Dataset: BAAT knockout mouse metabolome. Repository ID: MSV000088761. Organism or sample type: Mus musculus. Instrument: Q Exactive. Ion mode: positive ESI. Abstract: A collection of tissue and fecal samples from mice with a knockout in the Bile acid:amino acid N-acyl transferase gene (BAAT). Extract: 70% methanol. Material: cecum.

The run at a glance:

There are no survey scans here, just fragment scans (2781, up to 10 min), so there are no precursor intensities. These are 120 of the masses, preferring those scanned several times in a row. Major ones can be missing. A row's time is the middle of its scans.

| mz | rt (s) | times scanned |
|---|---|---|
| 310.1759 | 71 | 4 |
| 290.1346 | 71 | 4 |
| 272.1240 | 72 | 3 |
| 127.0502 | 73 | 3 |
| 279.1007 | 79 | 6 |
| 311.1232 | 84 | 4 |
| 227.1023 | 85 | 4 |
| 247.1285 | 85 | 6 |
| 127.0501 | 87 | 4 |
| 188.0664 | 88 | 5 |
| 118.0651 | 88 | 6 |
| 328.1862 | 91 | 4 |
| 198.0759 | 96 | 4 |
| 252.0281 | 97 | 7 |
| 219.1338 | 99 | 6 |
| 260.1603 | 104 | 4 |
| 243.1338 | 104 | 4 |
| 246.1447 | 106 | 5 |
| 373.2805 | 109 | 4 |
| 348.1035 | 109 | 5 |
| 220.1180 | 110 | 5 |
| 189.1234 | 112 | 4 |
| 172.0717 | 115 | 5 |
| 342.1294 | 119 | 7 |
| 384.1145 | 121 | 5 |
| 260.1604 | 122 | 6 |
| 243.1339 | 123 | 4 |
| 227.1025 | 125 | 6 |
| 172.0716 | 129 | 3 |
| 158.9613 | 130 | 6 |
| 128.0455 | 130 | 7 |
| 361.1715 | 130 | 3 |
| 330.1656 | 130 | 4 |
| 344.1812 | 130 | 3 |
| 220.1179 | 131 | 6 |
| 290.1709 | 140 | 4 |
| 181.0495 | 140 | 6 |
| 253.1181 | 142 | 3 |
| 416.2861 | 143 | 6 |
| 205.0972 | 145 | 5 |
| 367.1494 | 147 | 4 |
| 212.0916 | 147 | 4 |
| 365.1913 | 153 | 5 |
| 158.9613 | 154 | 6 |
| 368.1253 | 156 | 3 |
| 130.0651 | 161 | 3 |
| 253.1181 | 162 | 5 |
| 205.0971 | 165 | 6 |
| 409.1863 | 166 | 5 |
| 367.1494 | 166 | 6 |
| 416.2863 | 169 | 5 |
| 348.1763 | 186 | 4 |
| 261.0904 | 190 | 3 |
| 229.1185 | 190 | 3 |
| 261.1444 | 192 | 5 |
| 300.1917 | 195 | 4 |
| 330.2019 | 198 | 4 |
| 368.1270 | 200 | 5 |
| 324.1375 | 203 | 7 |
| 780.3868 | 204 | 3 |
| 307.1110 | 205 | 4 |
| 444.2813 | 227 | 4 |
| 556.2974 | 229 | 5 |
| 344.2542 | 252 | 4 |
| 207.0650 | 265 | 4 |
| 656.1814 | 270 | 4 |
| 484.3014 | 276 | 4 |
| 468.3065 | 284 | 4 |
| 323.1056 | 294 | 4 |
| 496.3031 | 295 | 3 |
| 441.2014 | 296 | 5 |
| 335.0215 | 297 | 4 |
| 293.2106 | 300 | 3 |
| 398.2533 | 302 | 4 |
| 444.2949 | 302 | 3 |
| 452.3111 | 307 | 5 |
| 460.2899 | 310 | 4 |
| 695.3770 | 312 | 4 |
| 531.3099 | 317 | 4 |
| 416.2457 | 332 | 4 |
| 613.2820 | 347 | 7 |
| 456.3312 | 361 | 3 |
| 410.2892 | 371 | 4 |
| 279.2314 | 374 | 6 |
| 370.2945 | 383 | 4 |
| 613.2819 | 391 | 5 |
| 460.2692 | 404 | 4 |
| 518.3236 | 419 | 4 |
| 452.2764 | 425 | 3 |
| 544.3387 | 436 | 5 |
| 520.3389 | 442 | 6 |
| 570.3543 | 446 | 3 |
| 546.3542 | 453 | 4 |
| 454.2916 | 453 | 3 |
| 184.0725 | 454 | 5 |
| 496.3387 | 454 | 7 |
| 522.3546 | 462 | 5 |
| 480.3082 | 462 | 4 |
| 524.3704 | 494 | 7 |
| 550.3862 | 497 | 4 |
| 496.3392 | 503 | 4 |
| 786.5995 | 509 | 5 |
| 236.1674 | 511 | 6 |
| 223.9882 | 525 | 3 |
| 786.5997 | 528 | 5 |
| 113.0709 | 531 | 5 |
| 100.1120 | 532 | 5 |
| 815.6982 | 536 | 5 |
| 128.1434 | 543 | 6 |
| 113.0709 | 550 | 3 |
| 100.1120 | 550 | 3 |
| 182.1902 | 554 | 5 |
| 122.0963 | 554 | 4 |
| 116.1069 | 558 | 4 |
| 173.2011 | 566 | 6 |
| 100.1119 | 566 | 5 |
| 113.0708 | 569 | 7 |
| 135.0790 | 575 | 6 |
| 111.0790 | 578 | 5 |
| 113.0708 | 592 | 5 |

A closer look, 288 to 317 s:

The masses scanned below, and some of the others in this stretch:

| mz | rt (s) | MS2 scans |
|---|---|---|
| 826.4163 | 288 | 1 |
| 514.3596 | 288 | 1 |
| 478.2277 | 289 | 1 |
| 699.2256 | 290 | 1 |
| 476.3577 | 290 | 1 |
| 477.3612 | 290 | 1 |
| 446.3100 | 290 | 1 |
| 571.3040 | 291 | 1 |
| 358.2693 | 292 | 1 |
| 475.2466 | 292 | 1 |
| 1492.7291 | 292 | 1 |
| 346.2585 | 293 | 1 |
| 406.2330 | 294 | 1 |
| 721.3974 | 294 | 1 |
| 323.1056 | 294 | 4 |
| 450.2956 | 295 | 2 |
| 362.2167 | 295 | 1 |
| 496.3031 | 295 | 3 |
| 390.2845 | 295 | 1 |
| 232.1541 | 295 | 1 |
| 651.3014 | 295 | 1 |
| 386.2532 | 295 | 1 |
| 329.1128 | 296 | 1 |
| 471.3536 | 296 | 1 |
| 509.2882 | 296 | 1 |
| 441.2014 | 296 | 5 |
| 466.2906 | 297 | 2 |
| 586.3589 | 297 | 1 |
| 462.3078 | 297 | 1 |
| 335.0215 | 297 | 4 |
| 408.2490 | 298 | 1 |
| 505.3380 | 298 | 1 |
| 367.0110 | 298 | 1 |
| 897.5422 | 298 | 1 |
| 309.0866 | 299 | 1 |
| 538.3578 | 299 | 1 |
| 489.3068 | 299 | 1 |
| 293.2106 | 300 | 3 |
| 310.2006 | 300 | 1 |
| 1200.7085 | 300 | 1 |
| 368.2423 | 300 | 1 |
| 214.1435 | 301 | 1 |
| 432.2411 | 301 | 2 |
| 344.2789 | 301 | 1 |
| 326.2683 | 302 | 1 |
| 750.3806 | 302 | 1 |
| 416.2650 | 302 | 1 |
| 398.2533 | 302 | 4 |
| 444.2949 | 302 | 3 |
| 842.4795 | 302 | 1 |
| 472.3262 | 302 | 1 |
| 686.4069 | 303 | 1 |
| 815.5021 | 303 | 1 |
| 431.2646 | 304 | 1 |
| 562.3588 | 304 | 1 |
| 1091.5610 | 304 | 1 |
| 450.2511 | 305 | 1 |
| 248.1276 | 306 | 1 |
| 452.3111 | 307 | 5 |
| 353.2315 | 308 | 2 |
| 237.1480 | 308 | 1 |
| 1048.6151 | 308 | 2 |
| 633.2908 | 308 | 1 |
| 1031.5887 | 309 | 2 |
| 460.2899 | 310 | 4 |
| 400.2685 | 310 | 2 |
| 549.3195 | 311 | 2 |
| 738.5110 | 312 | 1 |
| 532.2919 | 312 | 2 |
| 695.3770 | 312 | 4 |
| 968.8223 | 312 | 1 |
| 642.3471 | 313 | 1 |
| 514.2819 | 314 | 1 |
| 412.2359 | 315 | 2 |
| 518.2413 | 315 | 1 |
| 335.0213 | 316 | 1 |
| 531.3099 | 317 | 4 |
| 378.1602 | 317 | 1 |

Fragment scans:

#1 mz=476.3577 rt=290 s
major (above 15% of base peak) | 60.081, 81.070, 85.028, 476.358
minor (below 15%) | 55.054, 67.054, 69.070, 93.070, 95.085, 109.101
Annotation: A weak lead: CAR 18:0;O3, C25H49NO7, [M+H]+. Confidence 0.82.
Peak formulas, by exact mass:
- 476.358 = C25H50NO7+ precursor
- 109.101 = C8H13+
- 95.085 = C7H11+
- 93.070 = C7H9+
- 85.028 = C4H5O2+
- 81.070 = C6H9+
- 69.070 = C5H9+
- 67.054 = C5H7+
- 60.081 = C3H10N+
- 55.054 = C4H7+

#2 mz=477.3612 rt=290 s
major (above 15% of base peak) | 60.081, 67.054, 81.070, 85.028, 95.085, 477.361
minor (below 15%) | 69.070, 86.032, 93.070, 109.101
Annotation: A weak lead: CAR 18:0;O3, C25H49NO7, [M+H]+. The selected precursor is its M+1 isotope peak. Confidence 0.74.

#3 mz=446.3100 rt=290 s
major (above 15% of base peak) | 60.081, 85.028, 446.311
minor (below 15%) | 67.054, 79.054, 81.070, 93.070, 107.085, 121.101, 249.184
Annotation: A weak lead: CAR 16:1;O3, C23H43NO7, [M+H]+. Confidence 0.86.
Peak formulas, by exact mass:
- 446.311 = C23H44NO7+ precursor
- 121.101 = C9H13+
- 107.085 = C8H11+
- 93.070 = C7H9+
- 85.028 = C4H5O2+
- 81.070 = C6H9+
- 79.054 = C6H7+
- 67.054 = C5H7+
- 60.081 = C3H10N+

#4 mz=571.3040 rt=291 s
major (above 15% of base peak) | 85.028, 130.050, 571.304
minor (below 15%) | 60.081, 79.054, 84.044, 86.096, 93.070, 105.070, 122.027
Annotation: Best ion formula, uncertain: C26H48N2NaO8S+. Another ion of the same compound would help confirm this. Confidence 0.90.
Peak formulas, by exact mass:
- 571.304 = C26H48N2NaO8S+ precursor
- 130.050 = C5H8NO3+
- 122.027 = C3H8NO2S+
- 105.070 = C8H9+
- 93.070 = C7H9+
- 86.096 = C5H12N+
- 85.028 = C4H5O2+
- 84.044 = C4H6NO+
- 79.054 = C6H7+
- 60.081 = C3H10N+

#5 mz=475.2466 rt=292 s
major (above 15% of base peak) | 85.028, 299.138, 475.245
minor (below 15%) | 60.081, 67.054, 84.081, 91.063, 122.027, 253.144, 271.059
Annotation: C22H39N2O7S+; most likely C22H38N2O7S as [M+H]+. No structure assigned. Confidence 0.75.
Chance of each structure for C22H38N2O7S [M+H]+:
- CCCCCC=CC(CC(=O)OC(CC(=O)[O-])C[N+](C)(C)C)SCC(NC(C)=O)C(=O)O (in silico): 15%
- something else: 85%
Peak formulas, by exact mass:
- 475.245 = C22H39N2O7S+ precursor
- 271.059 = C7H15N2O7S+
- 253.144 = C14H21O4+
- 122.027 = C3H8NO2S+
- 85.028 = C4H5O2+
- 84.081 = C5H10N+
- 67.054 = C5H7+
- 60.081 = C3H10N+

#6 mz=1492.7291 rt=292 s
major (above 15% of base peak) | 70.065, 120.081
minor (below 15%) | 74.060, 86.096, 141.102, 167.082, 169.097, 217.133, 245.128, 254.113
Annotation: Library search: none. Formula: undetermined. Fragments with one fitting formula: 169.097 C8H13N2O2+, 167.082 C8H11N2O2+, 141.102 C7H13N2O+, 120.081 C8H10N+, 86.096 C5H12N+, 74.060 C3H8NO+, 70.065 C4H8N+. Commonly read as 120.081 (phenylalanine immonium), 70.065 (proline immonium), though other structures fit.

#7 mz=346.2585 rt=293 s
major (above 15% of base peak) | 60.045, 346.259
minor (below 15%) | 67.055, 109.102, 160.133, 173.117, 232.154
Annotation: Best ion formula, uncertain: C18H36NO5+. A better scan would help confirm this. Confidence 0.89.
Peak formulas, by exact mass:
- 346.259 = C18H36NO5+ precursor
- 232.154 = C11H22NO4+
- 173.117 = C9H17O3+
- 160.133 = C8H18NO2+
- 109.102 = C8H13+
- 67.055 = C5H7+
- 60.045 = C2H6NO+

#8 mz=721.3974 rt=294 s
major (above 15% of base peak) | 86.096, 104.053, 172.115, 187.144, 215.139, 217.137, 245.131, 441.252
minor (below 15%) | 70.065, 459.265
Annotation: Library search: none. Formula: undetermined. Fragments with one fitting formula: 86.096 C5H12N+, 70.065 C4H8N+. Commonly read as 86.096 (leucine or isoleucine immonium), though other structures fit.

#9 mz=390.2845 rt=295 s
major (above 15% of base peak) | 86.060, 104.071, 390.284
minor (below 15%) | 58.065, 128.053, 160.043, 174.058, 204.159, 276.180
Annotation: Best ion formula, uncertain: C20H40NO6+. A better scan would help confirm this. Confidence 0.73.
Peak formulas, by exact mass:
- 390.284 = C20H40NO6+ precursor
- 276.180 = C13H26NO5+
- 204.159 = C10H22NO3+
- 104.071 = C4H10NO2+
- 86.060 = C4H8NO+
- 58.065 = C3H8N+

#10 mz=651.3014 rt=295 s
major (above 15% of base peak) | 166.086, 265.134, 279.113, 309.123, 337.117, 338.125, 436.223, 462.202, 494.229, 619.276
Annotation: C34H43N4O9+; most likely C34H42N4O9 as [M+H]+. No structure assigned. Confidence 0.78.
Peak formulas, by exact mass:
- 619.276 = C33H39N4O8+
- 494.229 = C27H32N3O6+
- 462.202 = C26H28N3O5+
- 436.223 = C25H30N3O4+
- 338.125 = C19H18N2O4+•
- 337.117 = C19H17N2O4+
- 309.123 = C18H17N2O3+
- 279.113 = C17H15N2O2+
- 265.134 = C17H17N2O+
- 166.086 = C9H12NO2+

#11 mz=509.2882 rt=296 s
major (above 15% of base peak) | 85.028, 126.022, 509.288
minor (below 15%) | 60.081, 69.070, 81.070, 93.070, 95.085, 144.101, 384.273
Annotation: C23H45N2O8S+; most likely C23H44N2O8S as [M+H]+. No structure assigned. Confidence 0.98.
Chance of each structure for C23H44N2O8S [M+H]+:
- C[N+](C)(C)CC(CC(=O)[O-])OC(=O)CCCCCCCCCCCCC(=O)NCCS(=O)(=O)O (in silico): 22%
- something else: 78%
Peak formulas, by exact mass:
- 509.288 = C23H45N2O8S+ precursor
- 384.273 = C21H38NO5+
- 144.101 = C7H14NO2+
- 126.022 = C2H8NO3S+
- 95.085 = C7H11+
- 93.070 = C7H9+
- 85.028 = C4H5O2+
- 81.070 = C6H9+
- 69.070 = C5H9+
- 60.081 = C3H10N+

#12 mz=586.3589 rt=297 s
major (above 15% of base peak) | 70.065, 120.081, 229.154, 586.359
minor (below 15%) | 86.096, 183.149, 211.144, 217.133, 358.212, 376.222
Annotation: C31H48N5O6+; most likely C31H47N5O6 as [M+H]+. No structure assigned. Confidence 0.99.
Peak formulas, by exact mass:
- 586.359 = C31H48N5O6+ precursor
- 376.222 = C20H30N3O4+
- 358.212 = C20H28N3O3+
- 229.154 = C11H21N2O3+
- 217.133 = C13H17N2O+
- 211.144 = C11H19N2O2+
- 183.149 = C10H19N2O+
- 120.081 = C8H10N+
- 86.096 = C5H12N+
- 70.065 = C4H8N+

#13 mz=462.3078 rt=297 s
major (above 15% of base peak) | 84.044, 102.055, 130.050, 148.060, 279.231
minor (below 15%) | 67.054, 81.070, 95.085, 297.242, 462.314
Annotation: C23H44NO8+; most likely C23H43NO8 as [M+H]+. No structure assigned. Confidence 0.79.
Chance of each structure for C23H43NO8 [M+H]+:
- O=C(O)CCC(NC(=O)CCCCCCCC(O)C(O)CCCCCCCCO)C(=O)O (in silico): 15%
- something else: 85%
Peak formulas, by exact mass:
- 297.242 = C18H33O3+
- 279.231 = C18H31O2+
- 148.060 = C5H10NO4+
- 130.050 = C5H8NO3+
- 102.055 = C4H8NO2+
- 95.085 = C7H11+
- 84.044 = C4H6NO+
- 81.070 = C6H9+
- 67.054 = C5H7+

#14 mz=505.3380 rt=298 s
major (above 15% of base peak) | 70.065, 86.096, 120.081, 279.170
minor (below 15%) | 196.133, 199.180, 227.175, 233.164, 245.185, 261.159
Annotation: [M+H]+ of C27H44N4O5; a weak lead is CC(C)CC(N)C(=O)NC(CC(C)C)C(=O)NC(CC(C)C)C(=O)NC(Cc1ccccc1)C(=O)O or something close to it. Confidence 0.52.
Chance of each structure for C27H44N4O5 [M+H]+:
- CC(C)CC(N)C(=O)NC(CC(C)C)C(=O)NC(CC(C)C)C(=O)NC(Cc1ccccc1)C(=O)O: 15%
- CCC(C)C(N)C(=O)NC(C(=O)NC(C(=O)NC(Cc1ccccc1)C(=O)O)C(C)CC)C(C)CC: 6%
- something else: 79%
Peak formulas, by exact mass:
- 279.170 = C15H23N2O3+
- 261.159 = C15H21N2O2+
- 245.185 = C12H25N2O3+
- 233.164 = C14H21N2O+
- 227.175 = C12H23N2O2+
- 199.180 = C11H23N2O+
- 196.133 = C11H18NO2+
- 120.081 = C8H10N+
- 86.096 = C5H12N+
- 70.065 = C4H8N+

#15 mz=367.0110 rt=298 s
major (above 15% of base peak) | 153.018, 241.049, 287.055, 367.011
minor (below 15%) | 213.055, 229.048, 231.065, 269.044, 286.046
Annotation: C15H11O9S+; most likely C15H10O9S as [M+H]+. No structure assigned. Confidence 0.97.
Chance of each structure for C15H10O9S [M+H]+:
- O=c1c(-c2ccc(O)c(OS(=O)(=O)O)c2)coc2cc(O)cc(O)c12 (in silico): 8%
- O=c1c(-c2ccc(OS(=O)(=O)O)c(O)c2)coc2cc(O)cc(O)c12 (in silico): 7%
- something else: 85%
Peak formulas, by exact mass:
- 367.011 = C15H11O9S+ precursor
- 287.055 = C15H11O6+
- 269.044 = C15H9O5+
- 241.049 = C14H9O4+
- 231.065 = C13H11O4+
- 229.048 = C13H9O4+
- 213.055 = C13H9O3+
- 153.018 = C7H5O4+

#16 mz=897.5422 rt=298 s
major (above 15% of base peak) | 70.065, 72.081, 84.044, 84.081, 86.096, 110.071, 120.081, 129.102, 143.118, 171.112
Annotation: Best ion formula, uncertain: C48H78N2NaO12+. Another ion of the same compound would help confirm this. Confidence 0.66.
Peak formulas, by exact mass:
- 171.112 = C8H15N2O2+
- 143.118 = C7H15N2O+
- 129.102 = C6H13N2O+
- 120.081 = C8H10N+
- 86.096 = C5H12N+
- 84.081 = C5H10N+
- 84.044 = C4H6NO+
- 72.081 = C4H10N+
- 70.065 = C4H8N+

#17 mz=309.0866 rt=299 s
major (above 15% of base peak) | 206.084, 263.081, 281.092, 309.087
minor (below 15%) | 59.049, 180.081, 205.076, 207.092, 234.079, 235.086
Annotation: Likely Flazin, O=C(O)c1cc2c([nH]c3ccccc32)c(-c2ccc(CO)o2)n1 (C17H12N2O4, [M+H]+). Confidence 0.71.
Chance of each structure for C17H12N2O4 [M+H]+:
- Flazin, O=C(O)c1cc2c([nH]c3ccccc32)c(-c2ccc(CO)o2)n1: 71%
- something else: 29%
Peak formulas, by exact mass:
- 309.087 = C17H13N2O4+ precursor
- 281.092 = C16H13N2O3+
- 263.081 = C16H11N2O2+
- 235.086 = C15H11N2O+
- 207.092 = C14H11N2+
- 206.084 = C14H10N2+•
- 205.076 = C14H9N2+
- 180.081 = C13H10N+

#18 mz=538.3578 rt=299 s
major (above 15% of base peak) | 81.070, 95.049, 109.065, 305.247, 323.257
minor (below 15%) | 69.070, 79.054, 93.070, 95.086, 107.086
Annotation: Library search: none. Formula: undetermined. Fragments with one fitting formula: 109.065 C7H9O+, 107.086 C8H11+, 95.086 C7H11+, 95.049 C6H7O+, 93.070 C7H9+, 81.070 C6H9+, 79.054 C6H7+, 69.070 C5H9+.

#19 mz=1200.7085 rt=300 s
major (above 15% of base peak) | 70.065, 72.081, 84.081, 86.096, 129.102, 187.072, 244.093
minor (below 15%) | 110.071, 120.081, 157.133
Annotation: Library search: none. Formula: undetermined. Fragments with one fitting formula: 157.133 C8H17N2O+, 129.102 C6H13N2O+, 120.081 C8H10N+, 110.071 C5H8N3+, 86.096 C5H12N+, 84.081 C5H10N+, 72.081 C4H10N+, 70.065 C4H8N+. Commonly read as 86.096 (leucine or isoleucine immonium), 84.081 (lysine or pipecolate immonium), 70.065 (proline immonium), though other structures fit.

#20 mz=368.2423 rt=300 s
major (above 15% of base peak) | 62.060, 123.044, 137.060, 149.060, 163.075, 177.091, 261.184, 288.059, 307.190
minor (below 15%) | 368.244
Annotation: Best ion formula, uncertain: C20H34NO5+. Confidence 0.59.
Peak formulas, by exact mass:
- 368.244 = C20H34NO5+ precursor
- 307.190 = C18H27O4+
- 261.184 = C17H25O2+
- 177.091 = C11H13O2+
- 163.075 = C10H11O2+
- 149.060 = C9H9O2+
- 137.060 = C8H9O2+
- 123.044 = C7H7O2+
- 62.060 = C2H8NO+

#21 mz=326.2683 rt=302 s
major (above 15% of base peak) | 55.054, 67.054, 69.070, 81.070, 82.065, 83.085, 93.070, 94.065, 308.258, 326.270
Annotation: A weak lead: SPB 19:3;O3, C19H35NO3, [M+H]+. Confidence 0.74.
Peak formulas, by exact mass:
- 326.270 = C19H36NO3+ precursor
- 308.258 = C19H34NO2+
- 94.065 = C6H8N+
- 93.070 = C7H9+
- 83.085 = C6H11+
- 82.065 = C5H8N+
- 81.070 = C6H9+
- 69.070 = C5H9+
- 67.054 = C5H7+
- 55.054 = C4H7+

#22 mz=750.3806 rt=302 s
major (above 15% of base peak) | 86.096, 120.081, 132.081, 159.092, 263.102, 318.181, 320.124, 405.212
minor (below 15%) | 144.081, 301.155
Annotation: C38H52N7O9+; most likely C38H51N7O9 as [M+H]+. No structure assigned. Confidence 0.94.
Peak formulas, by exact mass:
- 318.181 = C17H24N3O3+
- 301.155 = C17H21N2O3+
- 263.102 = C13H15N2O4+
- 159.092 = C10H11N2+
- 144.081 = C10H10N+
- 132.081 = C9H10N+
- 120.081 = C8H10N+
- 86.096 = C5H12N+

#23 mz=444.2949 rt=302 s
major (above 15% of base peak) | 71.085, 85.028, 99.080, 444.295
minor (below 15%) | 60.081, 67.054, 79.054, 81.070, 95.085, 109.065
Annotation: C23H42NO7+; most likely C23H41NO7 as [M+H]+. No structure assigned. Confidence 0.81. Class: Fatty Acyls.
Peak formulas, by exact mass:
- 444.295 = C23H42NO7+ precursor
- 109.065 = C7H9O+
- 99.080 = C6H11O+
- 95.085 = C7H11+
- 85.028 = C4H5O2+
- 81.070 = C6H9+
- 79.054 = C6H7+
- 71.085 = C5H11+
- 67.054 = C5H7+
- 60.081 = C3H10N+

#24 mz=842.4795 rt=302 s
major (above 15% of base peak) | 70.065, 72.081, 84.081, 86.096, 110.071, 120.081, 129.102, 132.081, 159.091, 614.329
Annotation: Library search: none. Formula: undetermined. Fragments with one fitting formula: 159.091 C10H11N2+, 132.081 C9H10N+, 129.102 C6H13N2O+, 120.081 C8H10N+, 110.071 C5H8N3+, 86.096 C5H12N+, 84.081 C5H10N+, 72.081 C4H10N+, 70.065 C4H8N+. Commonly read as 159.091 (tryptophan immonium), 120.081 (phenylalanine immonium), 110.071 (histidine immonium), though other structures fit.

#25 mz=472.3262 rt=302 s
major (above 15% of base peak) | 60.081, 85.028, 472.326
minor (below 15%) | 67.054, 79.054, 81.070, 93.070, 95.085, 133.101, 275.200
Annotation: C25H46NO7+; most likely C25H45NO7 as [M+H]+. No structure assigned. Confidence 0.96. Class: Fatty Acyls.
Peak formulas, by exact mass:
- 472.326 = C25H46NO7+ precursor
- 133.101 = C10H13+
- 95.085 = C7H11+
- 93.070 = C7H9+
- 85.028 = C4H5O2+
- 81.070 = C6H9+
- 79.054 = C6H7+
- 67.054 = C5H7+
- 60.081 = C3H10N+

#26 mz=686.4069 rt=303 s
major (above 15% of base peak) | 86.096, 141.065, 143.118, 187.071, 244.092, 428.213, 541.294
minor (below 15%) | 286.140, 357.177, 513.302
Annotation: C31H56N7O10+; most likely C31H55N7O10 as [M+H]+. No structure assigned. Confidence 0.93.
Peak formulas, by exact mass:
- 513.302 = C23H41N6O7+
- 428.213 = C18H30N5O7+
- 357.177 = C15H25N4O6+
- 286.140 = C12H20N3O5+
- 244.092 = C9H14N3O5+
- 187.071 = C7H11N2O4+
- 143.118 = C7H15N2O+
- 141.065 = C6H9N2O2+
- 86.096 = C5H12N+

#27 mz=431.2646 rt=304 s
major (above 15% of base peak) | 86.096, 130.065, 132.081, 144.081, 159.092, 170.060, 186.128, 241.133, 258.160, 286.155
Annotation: C23H35N4O4+; most likely C23H34N4O4 as [M+H]+. No structure assigned. Confidence 0.99.
Chance of each structure for C23H34N4O4 [M+H]+:
- COC(=O)C(CC(C)C)NC(=O)C(NC(=O)C(N)Cc1c[nH]c2ccccc12)C(C)C (in silico): 12%
- CCC(C)C(NC(=O)C(NC(=O)C(N)Cc1c[nH]c2ccccc12)C(C)C)C(=O)OC (in silico): 5%
- something else: 83%
Peak formulas, by exact mass:
- 286.155 = C16H20N3O2+
- 258.160 = C15H20N3O+
- 241.133 = C15H17N2O+
- 186.128 = C13H16N+
- 170.060 = C11H8NO+
- 159.092 = C10H11N2+
- 144.081 = C10H10N+
- 132.081 = C9H10N+
- 130.065 = C9H8N+
- 86.096 = C5H12N+

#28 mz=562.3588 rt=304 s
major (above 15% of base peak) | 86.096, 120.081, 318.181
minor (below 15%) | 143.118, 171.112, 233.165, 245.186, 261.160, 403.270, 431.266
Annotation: C29H48N5O6+; most likely C29H47N5O6 as [M+H]+. No structure assigned. Confidence 0.99.
Peak formulas, by exact mass:
- 431.266 = C23H35N4O4+
- 403.270 = C22H35N4O3+
- 318.181 = C17H24N3O3+
- 261.160 = C15H21N2O2+
- 245.186 = C12H25N2O3+
- 233.165 = C14H21N2O+
- 171.112 = C8H15N2O2+
- 143.118 = C7H15N2O+
- 120.081 = C8H10N+
- 86.096 = C5H12N+

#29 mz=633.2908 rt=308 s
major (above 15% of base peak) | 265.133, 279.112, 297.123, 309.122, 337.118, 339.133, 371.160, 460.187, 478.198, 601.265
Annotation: C34H41N4O8+; most likely C34H40N4O8 as [M+H]+. No structure assigned. Confidence 0.95.
Chance of each structure for C34H40N4O8 [M+H]+:
- C=CC1=C(C)C(Cc2[nH]c(C3c4[nH]c(CC5NC(=O)C(C)=C5CCO)c(C)c4C(=O)C3C(=O)OC)c(CCC(=O)O)c2C)NC1=O: 45%
- COC(=O)C1C(=O)c2c([nH]c(Cc3[nH]c(C=O)c(C)c3CCO)c2C)C1c1[nH]c(CC2NC(=O)C(C)=C2C)c(C)c1CCC(=O)O (in silico): 3%
- something else: 52%
Peak formulas, by exact mass:
- 601.265 = C33H37N4O7+
- 478.198 = C26H28N3O6+
- 460.187 = C26H26N3O5+
- 371.160 = C20H23N2O5+
- 339.133 = C19H19N2O4+
- 337.118 = C19H17N2O4+
- 309.122 = C18H17N2O3+
- 297.123 = C17H17N2O3+
- 279.112 = C17H15N2O2+
- 265.133 = C17H17N2O+

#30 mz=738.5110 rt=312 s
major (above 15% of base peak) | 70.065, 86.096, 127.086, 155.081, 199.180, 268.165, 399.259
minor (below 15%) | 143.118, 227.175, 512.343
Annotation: C37H68N7O8+; most likely C37H67N7O8 as [M+H]+. No structure assigned. Confidence 0.99.
Peak formulas, by exact mass:
- 512.343 = C25H46N5O6+
- 399.259 = C19H35N4O5+
- 268.165 = C13H22N3O3+
- 227.175 = C12H23N2O2+
- 199.180 = C11H23N2O+
- 155.081 = C7H11N2O2+
- 143.118 = C7H15N2O+
- 127.086 = C6H11N2O+
- 86.096 = C5H12N+
- 70.065 = C4H8N+

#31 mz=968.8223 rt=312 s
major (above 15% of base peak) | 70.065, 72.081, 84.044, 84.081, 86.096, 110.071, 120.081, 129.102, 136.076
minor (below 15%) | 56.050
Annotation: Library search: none. Formula: undetermined. Fragments with one fitting formula: 136.076 C8H10NO+, 129.102 C6H13N2O+, 120.081 C8H10N+, 110.071 C5H8N3+, 86.096 C5H12N+, 84.081 C5H10N+, 84.044 C4H6NO+, 72.081 C4H10N+, 70.065 C4H8N+, 56.050 C3H6N+. Commonly read as 136.076 (tyrosine immonium), 120.081 (phenylalanine immonium), 110.071 (histidine immonium), though other structures fit.

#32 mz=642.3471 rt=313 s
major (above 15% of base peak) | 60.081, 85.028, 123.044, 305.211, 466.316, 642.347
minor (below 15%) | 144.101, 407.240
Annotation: C32H52NO12+; most likely C32H51NO12 as [M+H]+. No structure assigned. Confidence 0.96. Class: Fatty Acyls.
Chance of each structure for C32H51NO12 [M+H]+:
- C[N+](C)(C)CC(CC(=O)[O-])OC(=O)CCCCCCCCCCCCc1cc(O)cc(OC2OC(C(=O)O)C(O)C(O)C2O)c1 (in silico): 20%
- something else: 80%
Peak formulas, by exact mass:
- 642.347 = C32H52NO12+ precursor
- 466.316 = C26H44NO6+
- 305.211 = C19H29O3+
- 144.101 = C7H14NO2+
- 123.044 = C7H7O2+
- 85.028 = C4H5O2+
- 60.081 = C3H10N+

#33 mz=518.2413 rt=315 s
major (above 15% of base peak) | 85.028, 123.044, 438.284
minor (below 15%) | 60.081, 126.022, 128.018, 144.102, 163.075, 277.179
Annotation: C24H40NO9S+; most likely C24H39NO9S as [M+H]+. No structure assigned. Confidence 0.91.
Chance of each structure for C24H39NO9S [M+H]+:
- C[N+](C)(C)CC(CC(=O)[O-])OC(=O)CCCCCCCCCCc1cc(O)cc(OS(=O)(=O)O)c1 (in silico): 16%
- something else: 84%
Peak formulas, by exact mass:
- 438.284 = C24H40NO6+
- 277.179 = C17H25O3+
- 163.075 = C10H11O2+
- 144.102 = C7H14NO2+
- 126.022 = C2H8NO3S+
- 123.044 = C7H7O2+
- 85.028 = C4H5O2+
- 60.081 = C3H10N+

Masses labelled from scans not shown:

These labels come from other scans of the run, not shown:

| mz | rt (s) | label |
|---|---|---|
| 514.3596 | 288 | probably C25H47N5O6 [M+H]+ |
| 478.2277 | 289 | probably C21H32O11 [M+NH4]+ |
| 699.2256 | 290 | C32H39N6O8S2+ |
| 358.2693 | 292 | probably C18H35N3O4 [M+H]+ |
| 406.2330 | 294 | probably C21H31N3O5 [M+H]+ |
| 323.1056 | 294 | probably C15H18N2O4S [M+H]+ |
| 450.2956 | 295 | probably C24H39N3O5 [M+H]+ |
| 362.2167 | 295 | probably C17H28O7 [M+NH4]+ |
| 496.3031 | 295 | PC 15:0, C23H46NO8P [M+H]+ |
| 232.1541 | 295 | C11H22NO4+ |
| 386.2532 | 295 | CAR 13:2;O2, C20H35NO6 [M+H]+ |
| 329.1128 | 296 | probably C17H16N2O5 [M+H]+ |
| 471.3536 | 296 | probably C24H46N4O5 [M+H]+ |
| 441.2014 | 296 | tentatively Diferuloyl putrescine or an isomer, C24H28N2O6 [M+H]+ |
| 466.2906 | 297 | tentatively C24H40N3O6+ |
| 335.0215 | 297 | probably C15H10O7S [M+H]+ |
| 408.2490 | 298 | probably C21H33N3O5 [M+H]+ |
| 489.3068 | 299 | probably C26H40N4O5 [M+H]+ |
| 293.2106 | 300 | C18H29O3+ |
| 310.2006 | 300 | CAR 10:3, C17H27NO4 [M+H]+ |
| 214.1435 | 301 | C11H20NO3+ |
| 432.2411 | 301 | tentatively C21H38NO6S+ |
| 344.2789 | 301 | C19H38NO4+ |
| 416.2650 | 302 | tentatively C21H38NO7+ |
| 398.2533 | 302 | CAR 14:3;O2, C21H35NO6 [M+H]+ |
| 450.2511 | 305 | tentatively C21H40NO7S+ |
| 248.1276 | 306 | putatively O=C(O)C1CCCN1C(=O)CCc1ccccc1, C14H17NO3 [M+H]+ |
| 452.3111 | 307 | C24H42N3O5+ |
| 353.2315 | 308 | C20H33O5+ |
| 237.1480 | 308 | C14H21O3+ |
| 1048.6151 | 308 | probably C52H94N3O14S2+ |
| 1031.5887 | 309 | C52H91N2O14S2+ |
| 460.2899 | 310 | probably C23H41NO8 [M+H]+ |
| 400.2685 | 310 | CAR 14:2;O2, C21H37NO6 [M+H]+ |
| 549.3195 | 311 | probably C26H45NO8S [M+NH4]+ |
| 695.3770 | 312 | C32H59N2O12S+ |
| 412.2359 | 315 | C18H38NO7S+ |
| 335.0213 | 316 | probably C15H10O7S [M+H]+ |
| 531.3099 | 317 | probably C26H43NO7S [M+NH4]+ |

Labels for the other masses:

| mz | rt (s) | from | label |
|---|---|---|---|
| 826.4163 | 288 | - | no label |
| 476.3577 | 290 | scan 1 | tentatively CAR 18:0;O3, C25H49NO7 [M+H]+ |
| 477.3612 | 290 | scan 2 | perhaps an isotope peak of C25H50NO7+ |
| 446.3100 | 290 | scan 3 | tentatively CAR 16:1;O3, C23H43NO7 [M+H]+ |
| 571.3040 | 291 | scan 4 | tentatively C26H48N2NaO8S+ |
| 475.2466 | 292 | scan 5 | probably C22H38N2O7S [M+H]+ |
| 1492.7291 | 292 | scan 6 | no label |
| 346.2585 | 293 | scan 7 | tentatively C18H36NO5+ |
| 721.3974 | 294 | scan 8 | no label |
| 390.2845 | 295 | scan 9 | tentatively C20H40NO6+ |
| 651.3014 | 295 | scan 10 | probably C34H42N4O9 [M+H]+ |
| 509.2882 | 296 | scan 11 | probably C23H44N2O8S [M+H]+ |
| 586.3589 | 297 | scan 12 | probably C31H47N5O6 [M+H]+ |
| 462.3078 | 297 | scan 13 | probably C23H43NO8 [M+H]+ |
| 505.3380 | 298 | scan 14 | tentatively CC(C)CC(N)C(=O)NC(CC(C)C)C(=O)NC(CC(C)C)C(=O)NC(Cc1ccccc1)C(=O)O or an isomer, C27H44N4O5 [M+H]+ |
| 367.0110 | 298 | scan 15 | probably C15H10O9S [M+H]+ |
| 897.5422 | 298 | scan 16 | tentatively C48H78N2NaO12+ |
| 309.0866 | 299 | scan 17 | likely Flazin, C17H12N2O4 [M+H]+ |
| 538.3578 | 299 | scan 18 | no label |
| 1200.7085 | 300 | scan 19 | no label |
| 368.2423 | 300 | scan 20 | tentatively C20H34NO5+ |
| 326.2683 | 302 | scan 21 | tentatively SPB 19:3;O3, C19H35NO3 [M+H]+ |
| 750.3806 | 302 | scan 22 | probably C38H51N7O9 [M+H]+ |
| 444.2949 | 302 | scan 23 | probably C23H41NO7 [M+H]+ |
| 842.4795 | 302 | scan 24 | no label |
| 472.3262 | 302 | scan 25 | probably C25H45NO7 [M+H]+ |
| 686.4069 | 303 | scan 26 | probably C31H55N7O10 [M+H]+ |
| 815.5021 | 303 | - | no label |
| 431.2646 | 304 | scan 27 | probably C23H34N4O4 [M+H]+ |
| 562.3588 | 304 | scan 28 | probably C29H47N5O6 [M+H]+ |
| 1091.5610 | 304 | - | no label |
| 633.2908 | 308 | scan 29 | probably C34H40N4O8 [M+H]+ |
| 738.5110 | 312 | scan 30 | probably C37H67N7O8 [M+H]+ |
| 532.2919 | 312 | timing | probably [M+H]+ of the molecule that gives 549.3195 (C26H45NO8S) |
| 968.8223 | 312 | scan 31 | no label |
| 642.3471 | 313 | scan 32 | probably C32H51NO12 [M+H]+ |
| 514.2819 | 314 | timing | probably [M+H]+ of the molecule that gives 531.3099 (C26H43NO7S) |
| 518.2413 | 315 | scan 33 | probably C24H39NO9S [M+H]+ |
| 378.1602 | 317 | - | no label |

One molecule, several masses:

- At 311 s, 2 masses probably come from one molecule, C26H45NO8S: 549.3195 [M+NH4]+ and 532.2919 [M+H]+.
- At 317 s, 2 masses probably come from one molecule, C26H43NO7S: 531.3099 [M+NH4]+ and 514.2819 [M+H]+.